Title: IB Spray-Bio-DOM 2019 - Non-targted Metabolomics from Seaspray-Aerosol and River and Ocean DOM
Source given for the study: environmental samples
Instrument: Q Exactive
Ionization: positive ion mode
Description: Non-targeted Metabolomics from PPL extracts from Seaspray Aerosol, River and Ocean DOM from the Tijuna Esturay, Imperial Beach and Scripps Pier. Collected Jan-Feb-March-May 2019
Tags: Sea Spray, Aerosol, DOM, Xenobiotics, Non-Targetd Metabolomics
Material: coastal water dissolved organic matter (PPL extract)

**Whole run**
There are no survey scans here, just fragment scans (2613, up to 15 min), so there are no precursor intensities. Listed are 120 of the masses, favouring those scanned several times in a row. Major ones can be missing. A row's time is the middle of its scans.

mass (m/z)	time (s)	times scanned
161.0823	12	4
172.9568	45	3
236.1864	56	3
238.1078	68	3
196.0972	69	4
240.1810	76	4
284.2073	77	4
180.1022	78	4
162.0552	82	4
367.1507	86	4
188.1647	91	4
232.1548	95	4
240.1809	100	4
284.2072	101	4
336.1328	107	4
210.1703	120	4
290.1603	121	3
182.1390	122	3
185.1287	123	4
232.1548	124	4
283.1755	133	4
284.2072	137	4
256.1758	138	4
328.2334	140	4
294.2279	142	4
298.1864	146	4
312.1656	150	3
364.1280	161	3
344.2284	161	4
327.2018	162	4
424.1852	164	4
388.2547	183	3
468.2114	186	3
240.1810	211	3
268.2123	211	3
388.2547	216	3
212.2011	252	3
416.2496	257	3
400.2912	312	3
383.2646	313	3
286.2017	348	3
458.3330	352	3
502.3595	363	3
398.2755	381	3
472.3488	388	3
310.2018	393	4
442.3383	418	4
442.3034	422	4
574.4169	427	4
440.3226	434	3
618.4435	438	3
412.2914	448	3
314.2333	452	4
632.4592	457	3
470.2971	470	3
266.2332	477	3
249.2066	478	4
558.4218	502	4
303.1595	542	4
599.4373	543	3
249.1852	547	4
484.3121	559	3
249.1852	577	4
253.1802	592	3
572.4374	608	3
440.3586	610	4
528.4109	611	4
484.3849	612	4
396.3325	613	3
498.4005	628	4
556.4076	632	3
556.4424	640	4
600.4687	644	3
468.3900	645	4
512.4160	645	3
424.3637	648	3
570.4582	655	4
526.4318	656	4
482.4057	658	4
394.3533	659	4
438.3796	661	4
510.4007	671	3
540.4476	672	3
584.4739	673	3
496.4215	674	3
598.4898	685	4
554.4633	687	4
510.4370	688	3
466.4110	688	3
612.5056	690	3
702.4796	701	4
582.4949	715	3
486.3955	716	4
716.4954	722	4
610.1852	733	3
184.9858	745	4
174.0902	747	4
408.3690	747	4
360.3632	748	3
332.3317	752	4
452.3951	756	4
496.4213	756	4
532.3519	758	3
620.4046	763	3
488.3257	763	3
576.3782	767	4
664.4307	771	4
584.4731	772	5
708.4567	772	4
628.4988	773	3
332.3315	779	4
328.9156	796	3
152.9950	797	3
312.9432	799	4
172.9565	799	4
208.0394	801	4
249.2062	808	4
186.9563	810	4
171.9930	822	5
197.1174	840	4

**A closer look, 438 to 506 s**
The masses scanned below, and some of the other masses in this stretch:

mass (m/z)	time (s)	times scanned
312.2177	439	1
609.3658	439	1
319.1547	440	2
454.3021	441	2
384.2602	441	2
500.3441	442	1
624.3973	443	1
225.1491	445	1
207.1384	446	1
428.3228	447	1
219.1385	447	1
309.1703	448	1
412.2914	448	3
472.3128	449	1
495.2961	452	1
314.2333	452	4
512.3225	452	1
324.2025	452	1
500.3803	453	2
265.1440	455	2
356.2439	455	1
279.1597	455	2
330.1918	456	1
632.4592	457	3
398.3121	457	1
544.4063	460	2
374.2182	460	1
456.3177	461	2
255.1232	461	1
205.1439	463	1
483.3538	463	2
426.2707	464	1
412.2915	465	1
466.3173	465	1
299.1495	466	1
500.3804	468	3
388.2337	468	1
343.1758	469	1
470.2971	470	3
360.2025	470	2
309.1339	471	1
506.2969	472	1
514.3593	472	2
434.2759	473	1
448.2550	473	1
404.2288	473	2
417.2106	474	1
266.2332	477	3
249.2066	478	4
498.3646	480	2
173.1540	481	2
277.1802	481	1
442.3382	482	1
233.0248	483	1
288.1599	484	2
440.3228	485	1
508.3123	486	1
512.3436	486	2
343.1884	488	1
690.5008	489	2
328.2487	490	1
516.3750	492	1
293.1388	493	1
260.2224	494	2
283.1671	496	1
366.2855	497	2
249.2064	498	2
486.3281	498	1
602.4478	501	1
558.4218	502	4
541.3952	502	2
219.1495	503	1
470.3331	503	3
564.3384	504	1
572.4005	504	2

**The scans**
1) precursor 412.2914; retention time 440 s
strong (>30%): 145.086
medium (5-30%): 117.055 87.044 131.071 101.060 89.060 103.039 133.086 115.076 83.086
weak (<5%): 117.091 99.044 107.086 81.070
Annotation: C19H42NO8+; most likely C19H38O8 as [M+NH4]+. No structure assigned. Estimated probability 0.81.
Fragment ions:
- 83.086 = C6H11+
- 87.044 = C4H7O2+
- 89.060 = C4H9O2+
- 101.060 = C5H9O2+
- 103.039 = C4H7O3+
- 115.076 = C6H11O2+
- 117.055 = C5H9O3+
- 117.091 = C6H13O2+
- 131.071 = C6H11O3+
- 145.086 = C7H13O3+
Ranked candidates for C19H38O8 [M+NH4]+:
- CCCCOCCOCCOCCOCCOCCOCCC(=O)OCC, p=0.46
- CCC(C)COCCOCCOCCOCCOCCOCCC(=O)OC, p=0.04
- not listed, p=0.50

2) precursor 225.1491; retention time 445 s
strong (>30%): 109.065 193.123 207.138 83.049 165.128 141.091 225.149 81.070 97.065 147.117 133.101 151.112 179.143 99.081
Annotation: C13H21O3+; most likely C13H20O3 as [M+H]+. No structure assigned. Estimated probability 0.96.
Fragment ions:
- 81.070 = C6H9+
- 83.049 = C5H7O+
- 97.065 = C6H9O+
- 99.081 = C6H11O+
- 109.065 = C7H9O+
- 141.091 = C8H13O2+
- 147.117 = C11H15+
- 151.112 = C10H15O+
- 165.128 = C11H17O+
- 179.143 = C12H19O+
- 193.123 = C12H17O2+
- 207.138 = C13H19O2+
- 225.149 = C13H21O3+ (precursor)

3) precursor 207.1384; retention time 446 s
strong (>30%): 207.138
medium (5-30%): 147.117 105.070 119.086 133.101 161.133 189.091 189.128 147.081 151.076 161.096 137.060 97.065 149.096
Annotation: Appears at about the same time as scan 2, and the two masses fit one molecule, C13H20O3, as [M+H]+ there and [M+H-H2O]+ here. That would make the ion C13H19O2+.
Fragment ions:
- 97.065 = C6H9O+
- 105.070 = C8H9+
- 119.086 = C9H11+
- 137.060 = C8H9O2+
- 147.081 = C10H11O+
- 147.117 = C11H15+
- 149.096 = C10H13O+
- 151.076 = C9H11O2+
- 161.096 = C11H13O+
- 161.133 = C12H17+
- 189.128 = C13H17O+
- 207.138 = C13H19O2+ (precursor)

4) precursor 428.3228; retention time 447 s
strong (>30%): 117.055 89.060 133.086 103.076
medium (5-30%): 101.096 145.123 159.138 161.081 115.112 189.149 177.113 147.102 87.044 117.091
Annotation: C20H46NO8+; most likely C20H42O8 as [M+NH4]+. No structure assigned. Estimated probability 0.91.
Fragment ions:
- 87.044 = C4H7O2+
- 89.060 = C4H9O2+
- 101.096 = C6H13O+
- 103.076 = C5H11O2+
- 115.112 = C7H15O+
- 117.055 = C5H9O3+
- 117.091 = C6H13O2+
- 145.123 = C8H17O2+
- 147.102 = C7H15O3+
- 159.138 = C9H19O2+
- 161.081 = C7H13O4+
- 177.113 = C8H17O4+
- 189.149 = C10H21O3+

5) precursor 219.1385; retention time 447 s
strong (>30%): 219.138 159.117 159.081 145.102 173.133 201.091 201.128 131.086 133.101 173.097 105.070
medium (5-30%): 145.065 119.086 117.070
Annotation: Ion formula C14H19O2+; adduct and structure open. Possibly formed in the source. Estimated probability 1.00.
Fragment ions:
- 105.070 = C8H9+
- 117.070 = C9H9+
- 119.086 = C9H11+
- 131.086 = C10H11+
- 145.065 = C10H9O+
- 145.102 = C11H13+
- 159.081 = C11H11O+
- 159.117 = C12H15+
- 173.097 = C12H13O+
- 173.133 = C13H17+
- 201.128 = C14H17O+
- 219.138 = C14H19O2+ (precursor)

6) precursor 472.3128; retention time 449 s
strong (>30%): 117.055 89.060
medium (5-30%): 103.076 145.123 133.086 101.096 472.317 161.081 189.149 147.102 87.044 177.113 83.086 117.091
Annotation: Tentatively CCCCOCCOCCOCCOCCOCCOCCOCCOCC(=O)OC or a related isomer (C21H42O10, [M+NH4]+). Estimated probability 0.50.
Fragment ions:
- 83.086 = C6H11+
- 87.044 = C4H7O2+
- 89.060 = C4H9O2+
- 101.096 = C6H13O+
- 103.076 = C5H11O2+
- 117.055 = C5H9O3+
- 117.091 = C6H13O2+
- 145.123 = C8H17O2+
- 147.102 = C7H15O3+
- 161.081 = C7H13O4+
- 177.113 = C8H17O4+
- 189.149 = C10H21O3+
- 472.317 = C21H46NO10+ (precursor)
Ranked candidates for C21H42O10 [M+NH4]+:
- CCCCOCCOCCOCCOCCOCCOCCOCCOCC(=O)OC, p=0.35
- CCCCOCCOCCOCCOCCOCCOCCOCCOCCC(=O)O, p=0.03
- not listed, p=0.62

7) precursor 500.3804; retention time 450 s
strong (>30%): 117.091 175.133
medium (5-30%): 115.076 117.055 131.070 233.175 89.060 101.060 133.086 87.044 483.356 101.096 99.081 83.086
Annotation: Likely PPG (8), CC(O)COC(C)COC(C)COC(C)COC(C)COC(C)COC(C)COC(C)CO (C24H50O9, [M+NH4]+). Estimated probability 0.72.
Fragment ions:
- 83.086 = C6H11+
- 87.044 = C4H7O2+
- 89.060 = C4H9O2+
- 99.081 = C6H11O+
- 101.060 = C5H9O2+
- 101.096 = C6H13O+
- 115.076 = C6H11O2+
- 117.055 = C5H9O3+
- 117.091 = C6H13O2+
- 131.070 = C6H11O3+
- 175.133 = C9H19O3+
- 233.175 = C12H25O4+
Ranked candidates for C24H50O9 [M+NH4]+:
- PPG (8), CC(O)COC(C)COC(C)COC(C)COC(C)COC(C)COC(C)COC(C)CO, p=0.72
- OCCCOCCCOCCCOCCCOCCCOCCCOCCCOCCCO, p=0.05
- CC(O)COC(C)COC(C)COC(C)COCC(C)OCC(C)OCC(C)OCC(C)O, p=0.04
- not listed, p=0.19

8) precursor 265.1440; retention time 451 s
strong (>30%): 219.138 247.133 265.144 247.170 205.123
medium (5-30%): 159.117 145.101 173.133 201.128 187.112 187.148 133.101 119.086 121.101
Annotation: Tentatively CC(C(=O)O)=C1CCC2(C)CCC(=O)C(C)C2C1=O or a related isomer (C15H20O4, [M+H]+). Estimated probability 0.59.
Fragment ions:
- 119.086 = C9H11+
- 121.101 = C9H13+
- 145.101 = C11H13+
- 159.117 = C12H15+
- 173.133 = C13H17+
- 187.112 = C13H15O+
- 187.148 = C14H19+
- 201.128 = C14H17O+
- 205.123 = C13H17O2+
- 219.138 = C14H19O2+
- 247.133 = C15H19O3+
- 265.144 = C15H21O4+ (precursor)
Ranked candidates for C15H20O4 [M+H]+:
- CC(C(=O)O)=C1CCC2(C)CCC(=O)C(C)C2C1=O, p=0.10
- not listed, p=0.90

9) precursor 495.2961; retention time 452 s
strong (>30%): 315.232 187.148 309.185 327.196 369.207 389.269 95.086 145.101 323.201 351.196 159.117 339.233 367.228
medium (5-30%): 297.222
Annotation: Ion formula probably C27H43O8+. Another ion of the same compound would help confirm this. Estimated probability 0.85.
Fragment ions:
- 95.086 = C7H11+
- 145.101 = C11H13+
- 159.117 = C12H15+
- 187.148 = C14H19+
- 297.222 = C21H29O+
- 315.232 = C21H31O2+
- 367.228 = C24H31O3+
- 389.269 = C24H37O4+

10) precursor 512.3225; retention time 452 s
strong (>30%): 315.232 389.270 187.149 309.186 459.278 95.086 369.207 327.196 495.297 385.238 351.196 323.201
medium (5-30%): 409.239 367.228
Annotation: C27H46NO8+; most likely C27H42O8 as [M+NH4]+. No structure assigned. Estimated probability 0.86.
Fragment ions:
- 95.086 = C7H11+
- 187.149 = C14H19+
- 315.232 = C21H31O2+
- 367.228 = C24H31O3+
- 385.238 = C24H33O4+
- 389.270 = C24H37O4+
- 409.239 = C26H33O4+
- 495.297 = C27H43O8+

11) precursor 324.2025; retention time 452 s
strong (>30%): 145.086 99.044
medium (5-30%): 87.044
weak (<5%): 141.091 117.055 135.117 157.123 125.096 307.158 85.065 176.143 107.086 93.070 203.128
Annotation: C14H30NO7+; most likely C14H26O7 as [M+NH4]+. No structure assigned. Estimated probability 0.86.
Fragment ions:
- 87.044 = C4H7O2+
- 99.044 = C5H7O2+
- 141.091 = C8H13O2+
- 145.086 = C7H13O3+

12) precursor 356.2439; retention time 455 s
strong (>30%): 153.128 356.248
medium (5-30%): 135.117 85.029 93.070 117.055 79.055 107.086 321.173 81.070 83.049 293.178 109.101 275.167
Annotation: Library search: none. Formula candidates: C19H34NO5+, score 0.73. Assuming C19H34NO5+: assigned product ions: 153.128 C10H17O+, 135.117 C10H15+, 117.055 C5H9O3+, 109.101 C8H13+, 107.086 C8H11+, 93.070 C7H9+, 85.029 C4H5O2+, 83.049 C5H7O+, 81.070 C6H9+, 79.055 C6H7+.

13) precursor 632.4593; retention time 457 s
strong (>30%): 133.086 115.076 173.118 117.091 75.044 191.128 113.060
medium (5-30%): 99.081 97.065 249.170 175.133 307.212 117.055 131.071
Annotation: Tentatively CC(O)COC(C)COC(C)COC(COCC(C)OCC(C)OC(C)CO)COCC(C)OCC(C)OC(C)CO or a related isomer (C30H62O12, [M+NH4]+). Estimated probability 0.51.
Fragment ions:
- 75.044 = C3H7O2+
- 97.065 = C6H9O+
- 99.081 = C6H11O+
- 113.060 = C6H9O2+
- 115.076 = C6H11O2+
- 117.055 = C5H9O3+
- 117.091 = C6H13O2+
- 131.071 = C6H11O3+
- 173.118 = C9H17O3+
- 175.133 = C9H19O3+
- 191.128 = C9H19O4+
- 249.170 = C12H25O5+
- 307.212 = C15H31O6+

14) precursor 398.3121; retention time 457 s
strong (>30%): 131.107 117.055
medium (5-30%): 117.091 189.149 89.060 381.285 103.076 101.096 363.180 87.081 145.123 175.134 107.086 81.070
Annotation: C19H44NO7+; most likely C19H40O7 as [M+NH4]+. No structure assigned. Estimated probability 0.85.
Fragment ions:
- 81.070 = C6H9+
- 87.081 = C5H11O+
- 89.060 = C4H9O2+
- 101.096 = C6H13O+
- 103.076 = C5H11O2+
- 107.086 = C8H11+
- 117.055 = C5H9O3+
- 117.091 = C6H13O2+
- 131.107 = C7H15O2+
- 145.123 = C8H17O2+
- 175.134 = C9H19O3+
- 189.149 = C10H21O3+
- 381.285 = C19H41O7+
Ranked candidates for C19H40O7 [M+NH4]+:
- CCCCOCCOCCOCCOCCOCCOCCOCCC, p=0.24
- not listed, p=0.76

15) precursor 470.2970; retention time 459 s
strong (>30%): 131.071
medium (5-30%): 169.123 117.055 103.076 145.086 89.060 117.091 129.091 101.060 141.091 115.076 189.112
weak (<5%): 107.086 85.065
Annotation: Ion formula probably C21H44NO10+. This scan alone may not settle the call. Estimated probability 0.69.
Fragment ions:
- 89.060 = C4H9O2+
- 101.060 = C5H9O2+
- 103.076 = C5H11O2+
- 115.076 = C6H11O2+
- 117.055 = C5H9O3+
- 117.091 = C6H13O2+
- 129.091 = C7H13O2+
- 131.071 = C6H11O3+
- 141.091 = C8H13O2+
- 145.086 = C7H13O3+
- 169.123 = C10H17O2+
- 189.112 = C9H17O4+

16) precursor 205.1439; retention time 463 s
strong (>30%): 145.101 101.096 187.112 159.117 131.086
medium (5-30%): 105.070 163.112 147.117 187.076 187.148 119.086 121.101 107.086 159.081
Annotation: C10H21O4+; most likely C10H20O4 as [M+H]+. No structure assigned.

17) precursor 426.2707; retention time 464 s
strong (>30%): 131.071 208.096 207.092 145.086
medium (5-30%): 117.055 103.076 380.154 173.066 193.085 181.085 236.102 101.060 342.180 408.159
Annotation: C19H40NO9+; most likely C19H36O9 as [M+NH4]+. No structure assigned. This scan alone may not settle the call. Estimated probability 0.80.
Fragment ions:
- 101.060 = C5H9O2+
- 103.076 = C5H11O2+
- 117.055 = C5H9O3+
- 131.071 = C6H11O3+
- 145.086 = C7H13O3+

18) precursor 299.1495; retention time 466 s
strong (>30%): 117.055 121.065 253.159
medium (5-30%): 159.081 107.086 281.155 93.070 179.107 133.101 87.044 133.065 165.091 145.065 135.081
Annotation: C15H23O6+; most likely C15H22O6 as [M+H]+. No structure assigned. Estimated probability 0.82.
Fragment ions:
- 87.044 = C4H7O2+
- 93.070 = C7H9+
- 107.086 = C8H11+
- 117.055 = C5H9O3+
- 121.065 = C8H9O+
- 133.065 = C9H9O+
- 135.081 = C9H11O+
- 145.065 = C10H9O+
- 159.081 = C11H11O+
- 165.091 = C10H13O2+
- 179.107 = C11H15O2+

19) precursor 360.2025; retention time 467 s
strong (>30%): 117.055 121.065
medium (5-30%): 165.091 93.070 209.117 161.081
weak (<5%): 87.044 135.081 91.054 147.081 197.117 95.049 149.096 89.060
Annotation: Likely COC(=O)COCCOCCOCCOCCOc1ccccc1 (C17H26O7, [M+NH4]+). Estimated probability 0.72.
Fragment ions:
- 87.044 = C4H7O2+
- 93.070 = C7H9+
- 117.055 = C5H9O3+
- 121.065 = C8H9O+
- 161.081 = C7H13O4+
- 165.091 = C10H13O2+
- 209.117 = C12H17O3+
Ranked candidates for C17H26O7 [M+NH4]+:
- COC(=O)COCCOCCOCCOCCOc1ccccc1, p=0.72
- not listed, p=0.28

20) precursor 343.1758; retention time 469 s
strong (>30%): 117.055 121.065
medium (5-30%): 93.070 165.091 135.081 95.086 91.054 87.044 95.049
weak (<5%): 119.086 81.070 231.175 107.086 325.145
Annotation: Comes out with scan 19, and together they fit one molecule, C17H26O7, as [M+NH4]+ there and [M+H]+ here. So this ion is probably C17H27O7+.
Fragment ions:
- 81.070 = C6H9+
- 87.044 = C4H7O2+
- 91.054 = C7H7+
- 93.070 = C7H9+
- 95.049 = C6H7O+
- 95.086 = C7H11+
- 107.086 = C8H11+
- 117.055 = C5H9O3+
- 119.086 = C9H11+
- 121.065 = C8H9O+
- 135.081 = C9H11O+
- 165.091 = C10H13O2+
- 231.175 = C16H23O+
Ranked candidates for C17H26O7 [M+H]+:
- COC(=O)COCCOCCOCCOCCOc1ccccc1, p=0.20
- not listed, p=0.80

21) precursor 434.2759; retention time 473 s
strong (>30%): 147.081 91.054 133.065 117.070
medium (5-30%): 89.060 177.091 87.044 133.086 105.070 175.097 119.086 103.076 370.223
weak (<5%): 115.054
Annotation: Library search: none. Formula candidates: C21H40NO8+, score 0.79. Assuming C21H40NO8+: peaks explained: 370.223 C19H32NO6+, 177.091 C11H13O2+, 175.097 C8H15O4+, 147.081 C10H11O+, 133.065 C9H9O+, 119.086 C9H11+, 117.070 C9H9+, 115.054 C9H7+, 105.070 C8H9+, 103.076 C5H11O2+, 91.054 C7H7+, 89.060 C4H9O2+, 87.044 C4H7O2+.

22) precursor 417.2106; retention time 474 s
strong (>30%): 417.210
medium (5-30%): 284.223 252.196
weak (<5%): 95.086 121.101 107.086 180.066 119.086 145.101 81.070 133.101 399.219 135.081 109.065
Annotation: Ion formula probably C18H34NaO9+. Another ion of the same compound would help confirm this.

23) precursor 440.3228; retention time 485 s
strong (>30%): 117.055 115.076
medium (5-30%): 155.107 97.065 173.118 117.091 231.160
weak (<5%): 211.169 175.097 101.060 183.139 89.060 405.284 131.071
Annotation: C21H46NO8+; most likely C21H42O8 as [M+NH4]+. No structure assigned. Estimated probability 0.84.
Fragment ions:
- 97.065 = C6H9O+
- 115.076 = C6H11O2+
- 117.055 = C5H9O3+
- 117.091 = C6H13O2+
- 155.107 = C9H15O2+
- 173.118 = C9H17O3+
- 231.160 = C12H23O4+

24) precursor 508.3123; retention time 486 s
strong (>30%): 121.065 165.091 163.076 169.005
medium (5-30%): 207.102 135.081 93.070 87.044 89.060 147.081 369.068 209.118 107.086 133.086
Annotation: C24H46NO10+; most likely C24H42O10 as [M+NH4]+. No structure assigned. Estimated probability 0.71.
Fragment ions:
- 87.044 = C4H7O2+
- 89.060 = C4H9O2+
- 93.070 = C7H9+
- 107.086 = C8H11+
- 121.065 = C8H9O+
- 135.081 = C9H11O+
- 147.081 = C10H11O+
- 163.076 = C10H11O2+
- 165.091 = C10H13O2+
- 207.102 = C12H15O3+
- 209.118 = C12H17O3+

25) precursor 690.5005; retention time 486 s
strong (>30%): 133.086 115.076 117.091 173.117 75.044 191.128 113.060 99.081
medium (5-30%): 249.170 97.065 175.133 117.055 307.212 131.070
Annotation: C33H72NO13+; most likely C33H68O13 as [M+NH4]+. No structure assigned. Estimated probability 0.84.
Fragment ions:
- 75.044 = C3H7O2+
- 97.065 = C6H9O+
- 99.081 = C6H11O+
- 113.060 = C6H9O2+
- 115.076 = C6H11O2+
- 117.055 = C5H9O3+
- 117.091 = C6H13O2+
- 131.070 = C6H11O3+
- 173.117 = C9H17O3+
- 175.133 = C9H19O3+
- 191.128 = C9H19O4+
- 249.170 = C12H25O5+
- 307.212 = C15H31O6+

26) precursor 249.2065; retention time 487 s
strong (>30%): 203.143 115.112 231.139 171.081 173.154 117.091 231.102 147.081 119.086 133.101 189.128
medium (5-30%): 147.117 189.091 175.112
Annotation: C13H29O4+; most likely C13H28O4 as [M+H]+. No structure assigned. Some main peaks are unassigned, so the spectrum may be mixed.

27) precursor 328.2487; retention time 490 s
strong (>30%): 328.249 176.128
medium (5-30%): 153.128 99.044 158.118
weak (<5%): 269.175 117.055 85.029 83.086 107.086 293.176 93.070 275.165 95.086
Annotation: C18H34NO4+; most likely C18H34NO4 as [M]+. No structure assigned. Estimated probability 0.77.
Fragment ions:
- 83.086 = C6H11+
- 85.029 = C4H5O2+
- 99.044 = C5H7O2+
- 117.055 = C5H9O3+
- 153.128 = C10H17O+
- 158.118 = C8H16NO2+
- 176.128 = C8H18NO3+
- 269.175 = C15H25O4+
- 328.249 = C18H34NO4+ (precursor)

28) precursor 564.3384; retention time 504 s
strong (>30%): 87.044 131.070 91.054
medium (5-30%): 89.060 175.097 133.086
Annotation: Ion formula probably C25H51NNaO11+. Another ion of the same compound would help confirm this. Estimated probability 0.66.
Fragment ions:
- 87.044 = C4H7O2+
- 89.060 = C4H9O2+
- 91.054 = C7H7+
- 131.070 = C6H11O3+
- 175.097 = C8H15O4+

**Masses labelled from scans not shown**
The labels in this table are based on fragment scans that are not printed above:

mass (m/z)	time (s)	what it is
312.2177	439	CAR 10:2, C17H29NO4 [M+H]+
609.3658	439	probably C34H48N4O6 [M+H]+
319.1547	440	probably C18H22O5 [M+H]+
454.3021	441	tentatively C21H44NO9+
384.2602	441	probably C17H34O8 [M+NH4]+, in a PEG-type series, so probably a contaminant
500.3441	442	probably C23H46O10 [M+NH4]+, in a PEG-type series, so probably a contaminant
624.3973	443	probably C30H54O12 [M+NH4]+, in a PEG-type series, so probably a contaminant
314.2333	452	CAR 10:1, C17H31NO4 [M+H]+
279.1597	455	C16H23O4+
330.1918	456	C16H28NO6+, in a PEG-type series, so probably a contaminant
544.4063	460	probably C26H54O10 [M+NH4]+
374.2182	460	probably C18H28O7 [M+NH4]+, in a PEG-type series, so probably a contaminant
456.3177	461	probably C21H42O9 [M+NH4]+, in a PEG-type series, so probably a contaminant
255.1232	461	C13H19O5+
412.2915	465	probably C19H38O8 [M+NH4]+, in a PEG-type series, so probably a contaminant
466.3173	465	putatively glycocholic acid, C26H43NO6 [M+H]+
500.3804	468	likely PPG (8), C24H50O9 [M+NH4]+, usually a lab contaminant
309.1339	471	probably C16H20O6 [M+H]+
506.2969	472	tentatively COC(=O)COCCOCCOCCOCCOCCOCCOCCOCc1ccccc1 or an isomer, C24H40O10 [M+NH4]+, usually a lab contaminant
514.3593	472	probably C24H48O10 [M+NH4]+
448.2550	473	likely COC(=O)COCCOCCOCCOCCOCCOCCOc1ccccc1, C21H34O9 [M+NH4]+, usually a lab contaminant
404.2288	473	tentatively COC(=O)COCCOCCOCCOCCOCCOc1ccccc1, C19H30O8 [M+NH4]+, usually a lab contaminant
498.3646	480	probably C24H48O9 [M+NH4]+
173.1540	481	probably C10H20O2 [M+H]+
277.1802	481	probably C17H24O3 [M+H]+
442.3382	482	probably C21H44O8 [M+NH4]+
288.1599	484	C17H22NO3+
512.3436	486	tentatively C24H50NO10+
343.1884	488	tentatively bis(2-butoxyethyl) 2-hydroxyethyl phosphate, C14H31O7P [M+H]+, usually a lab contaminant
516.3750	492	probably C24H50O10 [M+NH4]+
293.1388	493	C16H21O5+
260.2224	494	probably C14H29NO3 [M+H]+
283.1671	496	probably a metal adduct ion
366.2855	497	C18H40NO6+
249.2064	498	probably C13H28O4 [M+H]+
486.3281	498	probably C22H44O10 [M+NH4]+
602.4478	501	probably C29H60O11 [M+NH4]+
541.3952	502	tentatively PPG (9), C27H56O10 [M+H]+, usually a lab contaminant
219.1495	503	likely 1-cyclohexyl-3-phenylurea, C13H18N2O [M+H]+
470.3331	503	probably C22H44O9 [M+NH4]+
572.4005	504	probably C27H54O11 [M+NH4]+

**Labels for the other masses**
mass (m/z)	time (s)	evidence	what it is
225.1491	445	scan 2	probably C13H20O3 [M+H]+
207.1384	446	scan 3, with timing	probably [M+H-H2O]+ of the molecule that gives 225.1491 (C13H20O3)
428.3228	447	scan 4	probably C20H42O8 [M+NH4]+
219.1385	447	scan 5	C14H19O2+
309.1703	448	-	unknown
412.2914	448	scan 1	probably C19H38O8 [M+NH4]+, in a PEG-type series, so probably a contaminant
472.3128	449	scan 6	tentatively CCCCOCCOCCOCCOCCOCCOCCOCCOCC(=O)OC or an isomer, C21H42O10 [M+NH4]+, usually a lab contaminant
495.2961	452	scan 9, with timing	probably [M+H]+ of the molecule that gives 512.3225 (C27H42O8)
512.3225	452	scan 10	probably C27H42O8 [M+NH4]+
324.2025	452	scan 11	probably C14H26O7 [M+NH4]+
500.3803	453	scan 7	likely PPG (8), C24H50O9 [M+NH4]+, usually a lab contaminant
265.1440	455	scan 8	tentatively CC(C(=O)O)=C1CCC2(C)CCC(=O)C(C)C2C1=O or an isomer, C15H20O4 [M+H]+
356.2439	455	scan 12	unknown
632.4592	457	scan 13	tentatively CC(O)COC(C)COC(C)COC(COCC(C)OCC(C)OC(C)CO)COCC(C)OCC(C)OC(C)CO or an isomer, C30H62O12 [M+NH4]+, usually a lab contaminant
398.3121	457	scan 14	probably C19H40O7 [M+NH4]+
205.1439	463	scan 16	probably C10H20O4 [M+H]+
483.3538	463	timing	probably [M+H]+ of the molecule that gives 500.3804 (likely PPG (8)), usually a lab contaminant
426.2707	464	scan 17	probably C19H36O9 [M+NH4]+
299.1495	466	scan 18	probably C15H22O6 [M+H]+
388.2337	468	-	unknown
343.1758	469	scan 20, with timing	probably [M+H]+ of the molecule that gives 360.2025 (likely COC(=O)COCCOCCOCCOCCOc1ccccc1), usually a lab contaminant
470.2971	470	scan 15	tentatively C21H44NO10+
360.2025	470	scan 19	likely COC(=O)COCCOCCOCCOCCOc1ccccc1, C17H26O7 [M+NH4]+, usually a lab contaminant
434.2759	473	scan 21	unknown
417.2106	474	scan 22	tentatively C18H34NaO9+
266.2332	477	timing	probably [M+NH4]+ of the molecule that gives 249.2066 (C13H28O4)
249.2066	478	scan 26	probably C13H28O4 [M+H]+ (the spectrum may be mixed)
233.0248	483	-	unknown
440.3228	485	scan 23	probably C21H42O8 [M+NH4]+
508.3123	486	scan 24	probably C24H42O10 [M+NH4]+
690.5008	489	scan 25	probably C33H68O13 [M+NH4]+
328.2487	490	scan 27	probably C18H34NO4 [M]+
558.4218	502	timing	probably [M+NH4]+ of the molecule that gives 541.3952 (tentatively PPG (9)), usually a lab contaminant
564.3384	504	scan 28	tentatively C25H51NNaO11+, in a PEG-type series, so probably a contaminant

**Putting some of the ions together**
- At 445 s, 2 masses probably come from one molecule, C13H20O3: 225.1491 [M+H]+ and 207.1384 [M+H-H2O]+.
- At 452 s, 2 masses probably come from one molecule, C27H42O8: 512.3225 [M+NH4]+ and 495.2961 [M+H]+.
- At 468 s, 2 masses probably come from one molecule, likely PPG (8) (C24H50O9), usually a lab contaminant: 500.3804 [M+NH4]+ and 483.3538 [M+H]+.
- At 470 s, 2 masses probably come from one molecule, likely COC(=O)COCCOCCOCCOCCOc1ccccc1 (C17H26O7), usually a lab contaminant: 360.2025 [M+NH4]+ and 343.1758 [M+H]+.
- At 478 s, 2 masses probably come from one molecule, C13H28O4: 249.2066 [M+H]+ and 266.2332 [M+NH4]+.
- At 502 s, 2 masses probably come from one molecule, tentatively PPG (9) (C27H56O10), usually a lab contaminant: 541.3952 [M+H]+ and 558.4218 [M+NH4]+.